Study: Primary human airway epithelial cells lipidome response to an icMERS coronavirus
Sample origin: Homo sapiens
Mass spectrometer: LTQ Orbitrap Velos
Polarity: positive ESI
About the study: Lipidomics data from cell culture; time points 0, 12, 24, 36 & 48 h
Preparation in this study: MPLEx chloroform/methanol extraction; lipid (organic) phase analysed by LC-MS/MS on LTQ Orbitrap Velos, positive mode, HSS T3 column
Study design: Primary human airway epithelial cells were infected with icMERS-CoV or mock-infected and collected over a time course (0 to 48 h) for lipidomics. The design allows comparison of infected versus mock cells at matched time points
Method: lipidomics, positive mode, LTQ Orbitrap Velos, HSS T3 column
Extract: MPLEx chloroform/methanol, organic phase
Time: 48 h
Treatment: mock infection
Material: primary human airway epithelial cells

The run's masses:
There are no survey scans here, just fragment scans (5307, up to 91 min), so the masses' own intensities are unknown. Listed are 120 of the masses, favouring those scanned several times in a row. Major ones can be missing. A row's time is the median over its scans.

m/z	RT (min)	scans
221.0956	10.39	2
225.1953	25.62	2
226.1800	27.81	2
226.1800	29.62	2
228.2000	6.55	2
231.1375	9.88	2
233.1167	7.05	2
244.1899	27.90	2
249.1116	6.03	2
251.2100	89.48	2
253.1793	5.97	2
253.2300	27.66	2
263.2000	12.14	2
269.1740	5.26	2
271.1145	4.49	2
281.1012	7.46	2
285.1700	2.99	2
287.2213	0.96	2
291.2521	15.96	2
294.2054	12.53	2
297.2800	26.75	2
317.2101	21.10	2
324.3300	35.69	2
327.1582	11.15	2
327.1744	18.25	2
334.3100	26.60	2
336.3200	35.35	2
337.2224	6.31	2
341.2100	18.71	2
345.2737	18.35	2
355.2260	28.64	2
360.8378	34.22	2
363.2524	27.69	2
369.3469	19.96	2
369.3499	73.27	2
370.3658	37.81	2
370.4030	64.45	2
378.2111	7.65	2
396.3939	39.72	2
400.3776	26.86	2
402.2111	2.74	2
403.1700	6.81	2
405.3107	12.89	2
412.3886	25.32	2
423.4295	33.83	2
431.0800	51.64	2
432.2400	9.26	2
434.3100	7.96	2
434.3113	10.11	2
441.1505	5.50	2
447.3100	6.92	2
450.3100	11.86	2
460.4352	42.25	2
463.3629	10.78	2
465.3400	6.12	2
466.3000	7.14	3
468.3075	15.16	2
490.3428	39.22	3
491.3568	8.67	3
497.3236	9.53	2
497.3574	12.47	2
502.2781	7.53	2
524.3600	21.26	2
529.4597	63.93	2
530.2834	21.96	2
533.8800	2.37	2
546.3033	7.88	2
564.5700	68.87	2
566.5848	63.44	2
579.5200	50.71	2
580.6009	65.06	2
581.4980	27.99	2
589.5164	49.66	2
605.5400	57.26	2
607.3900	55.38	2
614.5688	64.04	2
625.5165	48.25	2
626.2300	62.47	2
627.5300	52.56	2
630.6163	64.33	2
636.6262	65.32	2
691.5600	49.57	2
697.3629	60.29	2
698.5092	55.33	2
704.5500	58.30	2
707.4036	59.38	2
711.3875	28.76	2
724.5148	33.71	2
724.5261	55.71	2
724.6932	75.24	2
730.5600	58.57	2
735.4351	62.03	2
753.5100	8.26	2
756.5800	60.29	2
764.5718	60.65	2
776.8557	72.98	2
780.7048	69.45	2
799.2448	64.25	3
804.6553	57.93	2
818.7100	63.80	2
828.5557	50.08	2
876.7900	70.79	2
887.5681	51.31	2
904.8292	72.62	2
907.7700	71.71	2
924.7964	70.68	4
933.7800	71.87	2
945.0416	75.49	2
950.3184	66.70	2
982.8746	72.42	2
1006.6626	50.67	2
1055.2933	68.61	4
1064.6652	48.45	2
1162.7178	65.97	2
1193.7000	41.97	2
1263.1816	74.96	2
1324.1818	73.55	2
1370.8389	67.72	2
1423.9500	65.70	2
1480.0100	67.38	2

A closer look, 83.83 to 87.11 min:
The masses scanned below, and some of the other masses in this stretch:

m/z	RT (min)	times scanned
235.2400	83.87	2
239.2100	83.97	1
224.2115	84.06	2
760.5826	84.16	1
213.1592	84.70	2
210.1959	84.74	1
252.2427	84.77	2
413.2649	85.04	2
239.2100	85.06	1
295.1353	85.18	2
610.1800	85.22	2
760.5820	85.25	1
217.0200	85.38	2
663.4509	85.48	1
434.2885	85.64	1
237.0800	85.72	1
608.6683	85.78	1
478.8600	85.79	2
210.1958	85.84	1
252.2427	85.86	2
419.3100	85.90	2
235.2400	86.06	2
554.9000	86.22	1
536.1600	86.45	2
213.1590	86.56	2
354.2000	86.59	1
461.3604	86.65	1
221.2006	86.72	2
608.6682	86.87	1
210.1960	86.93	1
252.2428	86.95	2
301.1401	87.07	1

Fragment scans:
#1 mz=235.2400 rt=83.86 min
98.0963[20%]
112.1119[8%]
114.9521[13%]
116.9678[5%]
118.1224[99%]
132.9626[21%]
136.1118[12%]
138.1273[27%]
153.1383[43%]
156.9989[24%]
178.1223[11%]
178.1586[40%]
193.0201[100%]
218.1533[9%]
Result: Possibly a dimer of the ion at 118.1224. No confident formula. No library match.

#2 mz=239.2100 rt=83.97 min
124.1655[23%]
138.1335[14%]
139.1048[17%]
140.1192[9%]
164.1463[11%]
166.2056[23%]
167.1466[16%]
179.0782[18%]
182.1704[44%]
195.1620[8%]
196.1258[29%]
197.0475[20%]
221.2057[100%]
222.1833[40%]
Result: The ion is C14H27N2O+. This scan alone may not settle the call. Much of the strong signal is not assigned to this ion.

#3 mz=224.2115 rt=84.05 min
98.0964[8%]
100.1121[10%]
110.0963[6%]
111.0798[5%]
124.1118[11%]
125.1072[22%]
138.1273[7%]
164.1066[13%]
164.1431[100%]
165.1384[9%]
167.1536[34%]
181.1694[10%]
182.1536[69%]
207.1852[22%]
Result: C13H26N3+; most likely C13H25N3 as [M+H]+. No structure assigned.
Chance of each structure for C13H25N3 [M+H]+:
  CC(C)C1N2CC3(C)CN1CC(C)(C2)C3N 0.11
  other 0.89
Peak formulas, by exact mass:
  207.1852 C13H23N2+ loss of NH3
  181.1694 C11H21N2+ loss of C2H5N
  167.1536 C10H19N2+ loss of C3H7N
  165.1384 C10H17N2+ loss of C3H9N
  164.1431 C11H18N+ loss of C2H8N2
  138.1273 C9H16N+ loss of C4H10N2
  125.1072 C7H13N2+ loss of C6H13N
  124.1118 C8H14N+
  110.0963 C7H12N+
  100.1121 C6H14N+
  98.0964 C6H12N+

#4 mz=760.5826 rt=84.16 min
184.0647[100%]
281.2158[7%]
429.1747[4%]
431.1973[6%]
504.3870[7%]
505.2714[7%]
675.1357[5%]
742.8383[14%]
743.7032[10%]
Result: The ion is C42H83NO8P+.

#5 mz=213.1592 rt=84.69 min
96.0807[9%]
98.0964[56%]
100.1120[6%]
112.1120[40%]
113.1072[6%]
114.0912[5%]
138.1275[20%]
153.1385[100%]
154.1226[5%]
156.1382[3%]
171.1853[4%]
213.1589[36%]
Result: C11H21N2O2+; most likely C11H20N2O2 as [M+H]+. No structure assigned.
Peak formulas, by exact mass:
  213.1589 C11H21N2O2+ precursor
  154.1226 C9H16NO+ loss of C2H5NO
  153.1385 C9H17N2+ loss of C2H4O2
  138.1275 C9H16N+ loss of C2H5NO2
  114.0912 C6H12NO+ loss of C5H9NO
  113.1072 C6H13N2+
  112.1120 C7H14N+
  100.1120 C6H14N+
  98.0964 C6H12N+
  96.0807 C6H10N+

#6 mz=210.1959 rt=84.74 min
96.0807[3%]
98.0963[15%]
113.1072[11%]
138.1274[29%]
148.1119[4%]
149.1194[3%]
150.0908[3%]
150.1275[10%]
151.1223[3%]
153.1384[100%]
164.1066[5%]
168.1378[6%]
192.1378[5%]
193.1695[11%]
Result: C12H24N3+; most likely C12H23N3 as [M+H]+. No structure assigned.
Peak formulas, by exact mass:
  193.1695 C12H21N2+ loss of NH3
  153.1384 C9H17N2+ loss of C3H7N
  150.1275 C10H16N+ loss of C2H8N2
  138.1274 C9H16N+ loss of C3H8N2
  113.1072 C6H13N2+ loss of C6H11N
  98.0963 C6H12N+

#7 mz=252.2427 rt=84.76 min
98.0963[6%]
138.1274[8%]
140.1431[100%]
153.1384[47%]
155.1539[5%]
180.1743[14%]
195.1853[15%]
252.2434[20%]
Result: C15H30N3+; most likely C15H29N3 as [M+H]+. No structure assigned.
Peak formulas, by exact mass:
  252.2434 C15H30N3+ precursor
  195.1853 C12H23N2+ loss of C3H7N
  180.1743 C12H22N+ loss of C3H8N2
  155.1539 C9H19N2+ loss of C6H11N
  153.1384 C9H17N2+ loss of C6H13N
  140.1431 C9H18N+
  138.1274 C9H16N+
  98.0963 C6H12N+

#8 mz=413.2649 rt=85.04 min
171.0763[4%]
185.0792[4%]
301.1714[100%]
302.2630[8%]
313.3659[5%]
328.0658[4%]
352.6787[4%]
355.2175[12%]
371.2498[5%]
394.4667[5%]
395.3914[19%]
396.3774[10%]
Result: Ion formula probably C24H38NaO4+.

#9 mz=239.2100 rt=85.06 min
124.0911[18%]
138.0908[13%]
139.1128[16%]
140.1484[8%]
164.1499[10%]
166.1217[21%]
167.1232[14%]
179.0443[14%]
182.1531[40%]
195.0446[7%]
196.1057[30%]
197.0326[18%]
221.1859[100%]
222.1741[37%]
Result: The ion is C14H27N2O+. This scan alone may not settle the call. Much of the strong signal is not assigned to this ion.

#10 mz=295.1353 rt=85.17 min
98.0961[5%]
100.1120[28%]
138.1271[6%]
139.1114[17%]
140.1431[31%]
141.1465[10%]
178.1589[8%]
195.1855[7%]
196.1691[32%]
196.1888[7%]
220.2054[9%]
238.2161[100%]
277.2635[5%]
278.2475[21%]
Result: No confident formula. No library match.

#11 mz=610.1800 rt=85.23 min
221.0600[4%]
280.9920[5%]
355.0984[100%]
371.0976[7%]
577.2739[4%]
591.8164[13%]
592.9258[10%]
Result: Likely siloxane background ion. This scan alone may not settle the call.

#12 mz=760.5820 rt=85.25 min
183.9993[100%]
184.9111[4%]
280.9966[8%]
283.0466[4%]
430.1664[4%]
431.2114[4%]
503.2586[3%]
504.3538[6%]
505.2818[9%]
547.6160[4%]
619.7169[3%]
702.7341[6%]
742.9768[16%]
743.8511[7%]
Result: A weak lead: PC 34:1, C42H83NO8P, [M]+.
Peak formulas, by exact mass:
  183.9993 C3H7NO6P+

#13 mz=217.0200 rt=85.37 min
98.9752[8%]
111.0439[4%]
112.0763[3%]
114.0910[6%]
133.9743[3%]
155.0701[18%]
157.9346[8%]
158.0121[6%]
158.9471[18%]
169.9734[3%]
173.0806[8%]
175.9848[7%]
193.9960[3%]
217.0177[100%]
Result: No confident formula. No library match.

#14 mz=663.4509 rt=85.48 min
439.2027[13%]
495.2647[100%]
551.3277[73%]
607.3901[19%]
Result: [M+H]+ of C42H63O4P, probably Tris(2,4-di-tert-butylphenyl)phosphate, CC(C)(C)c1ccc(OP(=O)(Oc2ccc(C(C)(C)C)cc2C(C)(C)C)Oc2ccc(C(C)(C)C)cc2C(C)(C)C)c(C(C)(C)C)c1. Likely class: Organic phosphoric acids and derivatives.
Chance of each structure for C42H63O4P [M+H]+:
  Tris(2,4-di-tert-butylphenyl)phosphate, CC(C)(C)c1ccc(OP(=O)(Oc2ccc(C(C)(C)C)cc2C(C)(C)C)Oc2ccc(C(C)(C)C)cc2C(C)(C)C)c(C(C)(C)C)c1 0.80
  tris(3,5-ditert-butylphenyl) phosphate, CC(C)(C)c1cc(OP(=O)(Oc2cc(C(C)(C)C)cc(C(C)(C)C)c2)Oc2cc(C(C)(C)C)cc(C(C)(C)C)c2)cc(C(C)(C)C)c1 0.04
  other 0.16
Peak formulas, by exact mass:
  607.3901 C38H56O4P+ loss of C4H8
  551.3277 C34H48O4P+
  495.2647 C30H40O4P+
  439.2027 C26H32O4P+

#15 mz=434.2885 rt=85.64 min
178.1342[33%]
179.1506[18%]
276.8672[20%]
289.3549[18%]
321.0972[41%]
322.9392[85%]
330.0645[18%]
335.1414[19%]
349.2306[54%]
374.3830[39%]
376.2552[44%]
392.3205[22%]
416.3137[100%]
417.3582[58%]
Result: Ion formula probably C25H40NO5+. This scan alone may not settle the call. Much of the strong signal is not assigned to this ion.

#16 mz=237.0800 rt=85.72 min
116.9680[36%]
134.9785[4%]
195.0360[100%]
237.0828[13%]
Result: Likely inorganic or metal-containing ion.

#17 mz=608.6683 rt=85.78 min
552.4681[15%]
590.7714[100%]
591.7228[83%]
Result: Ion formula probably C41H86NO+.

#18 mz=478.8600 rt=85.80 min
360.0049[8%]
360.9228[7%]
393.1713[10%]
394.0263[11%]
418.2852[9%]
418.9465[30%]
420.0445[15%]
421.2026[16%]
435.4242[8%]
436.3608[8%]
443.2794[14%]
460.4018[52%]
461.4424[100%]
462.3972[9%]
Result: Likely inorganic or metal-containing ion. This scan alone may not settle the call.

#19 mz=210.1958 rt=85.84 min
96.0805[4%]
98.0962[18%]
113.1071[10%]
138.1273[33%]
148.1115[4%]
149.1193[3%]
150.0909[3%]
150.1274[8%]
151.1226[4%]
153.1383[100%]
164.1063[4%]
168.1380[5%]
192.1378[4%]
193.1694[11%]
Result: C12H24N3+; most likely C12H23N3 as [M+H]+. No structure assigned.
Peak formulas, by exact mass:
  193.1694 C12H21N2+ loss of NH3
  153.1383 C9H17N2+ loss of C3H7N
  150.1274 C10H16N+ loss of C2H8N2
  138.1273 C9H16N+ loss of C3H8N2
  113.1071 C6H13N2+ loss of C6H11N
  98.0962 C6H12N+
  96.0805 C6H10N+

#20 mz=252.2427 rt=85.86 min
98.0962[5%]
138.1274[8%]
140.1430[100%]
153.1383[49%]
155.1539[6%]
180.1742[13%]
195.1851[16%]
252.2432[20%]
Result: C15H30N3+; most likely C15H29N3 as [M+H]+. No structure assigned.
Peak formulas, by exact mass:
  252.2432 C15H30N3+ precursor
  195.1851 C12H23N2+ loss of C3H7N
  180.1742 C12H22N+ loss of C3H8N2
  155.1539 C9H19N2+ loss of C6H11N
  153.1383 C9H17N2+ loss of C6H13N
  140.1430 C9H18N+
  138.1274 C9H16N+
  98.0962 C6H12N+

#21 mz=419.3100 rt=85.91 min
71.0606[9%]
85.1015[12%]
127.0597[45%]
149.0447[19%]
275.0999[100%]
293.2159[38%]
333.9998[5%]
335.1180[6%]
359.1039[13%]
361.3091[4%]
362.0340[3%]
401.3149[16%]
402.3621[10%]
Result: Small ions: 85.1015 C6H13+, 71.0606 C3H7N2+. No confident formula. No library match.

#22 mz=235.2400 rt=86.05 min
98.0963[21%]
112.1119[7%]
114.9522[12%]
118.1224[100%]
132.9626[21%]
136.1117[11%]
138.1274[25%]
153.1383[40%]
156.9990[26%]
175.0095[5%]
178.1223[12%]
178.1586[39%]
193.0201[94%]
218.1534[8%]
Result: Possibly a dimer of the ion at 118.1224. No confident formula. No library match.

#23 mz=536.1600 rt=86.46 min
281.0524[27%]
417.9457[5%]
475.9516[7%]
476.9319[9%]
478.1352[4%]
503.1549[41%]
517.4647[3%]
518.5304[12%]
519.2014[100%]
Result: Likely siloxane background ion. This scan alone may not settle the call.

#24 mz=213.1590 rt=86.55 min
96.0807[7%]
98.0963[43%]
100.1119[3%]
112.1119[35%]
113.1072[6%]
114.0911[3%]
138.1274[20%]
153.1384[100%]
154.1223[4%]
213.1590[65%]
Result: C11H21N2O2+; most likely C11H20N2O2 as [M+H]+. No structure assigned.
Peak formulas, by exact mass:
  213.1590 C11H21N2O2+ precursor
  153.1384 C9H17N2+ loss of C2H4O2
  138.1274 C9H16N+ loss of C2H5NO2
  113.1072 C6H13N2+
  112.1119 C7H14N+
  98.0963 C6H12N+
  96.0807 C6H10N+

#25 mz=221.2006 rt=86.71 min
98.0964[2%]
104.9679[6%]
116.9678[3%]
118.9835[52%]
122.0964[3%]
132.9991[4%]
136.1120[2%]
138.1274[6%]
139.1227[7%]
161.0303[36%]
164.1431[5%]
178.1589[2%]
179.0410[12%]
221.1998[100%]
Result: Ion formula probably C14H25N2+. Another ion of the same compound would help confirm this.

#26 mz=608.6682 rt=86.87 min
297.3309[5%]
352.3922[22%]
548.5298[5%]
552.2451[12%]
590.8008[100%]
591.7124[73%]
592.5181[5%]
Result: Likely inorganic or metal-containing ion. This scan alone may not settle the call.

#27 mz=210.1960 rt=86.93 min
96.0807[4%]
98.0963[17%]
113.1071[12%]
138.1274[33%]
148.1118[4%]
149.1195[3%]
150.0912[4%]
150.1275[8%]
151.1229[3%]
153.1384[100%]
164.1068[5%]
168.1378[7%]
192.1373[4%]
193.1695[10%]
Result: C12H24N3+; most likely C12H23N3 as [M+H]+. No structure assigned.
Peak formulas, by exact mass:
  193.1695 C12H21N2+ loss of NH3
  153.1384 C9H17N2+ loss of C3H7N
  150.1275 C10H16N+ loss of C2H8N2
  138.1274 C9H16N+ loss of C3H8N2
  113.1071 C6H13N2+ loss of C6H11N
  98.0963 C6H12N+

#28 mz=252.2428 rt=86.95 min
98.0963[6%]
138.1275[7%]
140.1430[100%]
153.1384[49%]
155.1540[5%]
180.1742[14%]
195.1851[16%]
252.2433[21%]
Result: C15H30N3+; most likely C15H29N3 as [M+H]+. No structure assigned.
Peak formulas, by exact mass:
  252.2433 C15H30N3+ precursor
  195.1851 C12H23N2+ loss of C3H7N
  180.1742 C12H22N+ loss of C3H8N2
  155.1540 C9H19N2+ loss of C6H11N
  153.1384 C9H17N2+ loss of C6H13N
  140.1430 C9H18N+
  138.1275 C9H16N+
  98.0963 C6H12N+

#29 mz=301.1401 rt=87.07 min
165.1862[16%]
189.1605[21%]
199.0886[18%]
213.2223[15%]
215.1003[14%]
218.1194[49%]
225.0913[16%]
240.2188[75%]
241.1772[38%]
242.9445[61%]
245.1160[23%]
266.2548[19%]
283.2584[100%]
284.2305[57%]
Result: Ion formula probably C16H22NaO4+.

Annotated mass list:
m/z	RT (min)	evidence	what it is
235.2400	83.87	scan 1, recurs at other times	no label (perhaps background, or a peak's tail)
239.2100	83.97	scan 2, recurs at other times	probably C14H27N2O+ (the spectrum may be mixed) (perhaps background, or a peak's tail)
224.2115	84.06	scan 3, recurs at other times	probably C13H25N3 [M+H]+ (perhaps background, or a peak's tail)
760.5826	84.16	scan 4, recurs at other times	C42H83NO8P+ (perhaps background, or a peak's tail)
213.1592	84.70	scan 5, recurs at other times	probably C11H20N2O2 [M+H]+ (perhaps background, or a peak's tail)
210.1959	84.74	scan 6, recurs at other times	probably C12H23N3 [M+H]+ (perhaps background, or a peak's tail)
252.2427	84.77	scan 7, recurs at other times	probably C15H29N3 [M+H]+ (perhaps background, or a peak's tail)
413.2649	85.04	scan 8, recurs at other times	tentatively C24H38NaO4+ (perhaps background, or a peak's tail)
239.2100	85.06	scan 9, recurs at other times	probably C14H27N2O+ (the spectrum may be mixed) (perhaps background, or a peak's tail)
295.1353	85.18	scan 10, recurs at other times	no label (perhaps background, or a peak's tail)
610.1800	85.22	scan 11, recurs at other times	probably a siloxane background ion (perhaps background, or a peak's tail)
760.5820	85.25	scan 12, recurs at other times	tentatively PC 34:1, C42H83NO8P [M]+ (perhaps background, or a peak's tail)
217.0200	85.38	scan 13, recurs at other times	no label (perhaps background, or a peak's tail)
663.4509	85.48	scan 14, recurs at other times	likely Tris(2,4-di-tert-butylphenyl)phosphate, C42H63O4P [M+H]+, usually a lab contaminant (perhaps background, or a peak's tail)
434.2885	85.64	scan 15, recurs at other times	tentatively C25H40NO5+ (the spectrum may be mixed) (perhaps background, or a peak's tail)
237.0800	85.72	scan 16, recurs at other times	probably an inorganic or metal-containing ion (perhaps background, or a peak's tail)
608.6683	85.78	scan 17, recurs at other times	tentatively C41H86NO+ (perhaps background, or a peak's tail)
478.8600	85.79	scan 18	probably an inorganic or metal-containing ion
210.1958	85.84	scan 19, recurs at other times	probably C12H23N3 [M+H]+ (perhaps background, or a peak's tail)
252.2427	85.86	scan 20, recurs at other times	probably C15H29N3 [M+H]+ (perhaps background, or a peak's tail)
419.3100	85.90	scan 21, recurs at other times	no label (perhaps background, or a peak's tail)
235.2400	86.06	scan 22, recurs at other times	no label (perhaps background, or a peak's tail)
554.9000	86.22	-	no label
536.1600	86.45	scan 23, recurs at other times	probably a siloxane background ion (perhaps background, or a peak's tail)
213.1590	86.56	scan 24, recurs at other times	probably C11H20N2O2 [M+H]+ (perhaps background, or a peak's tail)
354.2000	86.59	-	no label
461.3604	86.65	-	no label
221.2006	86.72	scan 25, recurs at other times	tentatively C14H25N2+ (perhaps background, or a peak's tail)
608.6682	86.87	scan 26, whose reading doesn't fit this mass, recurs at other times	no label (perhaps background, or a peak's tail)
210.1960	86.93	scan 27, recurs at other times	probably C12H23N3 [M+H]+ (perhaps background, or a peak's tail)
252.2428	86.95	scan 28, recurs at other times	probably C15H29N3 [M+H]+ (perhaps background, or a peak's tail)
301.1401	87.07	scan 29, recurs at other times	tentatively C16H22NaO4+ (perhaps background, or a peak's tail)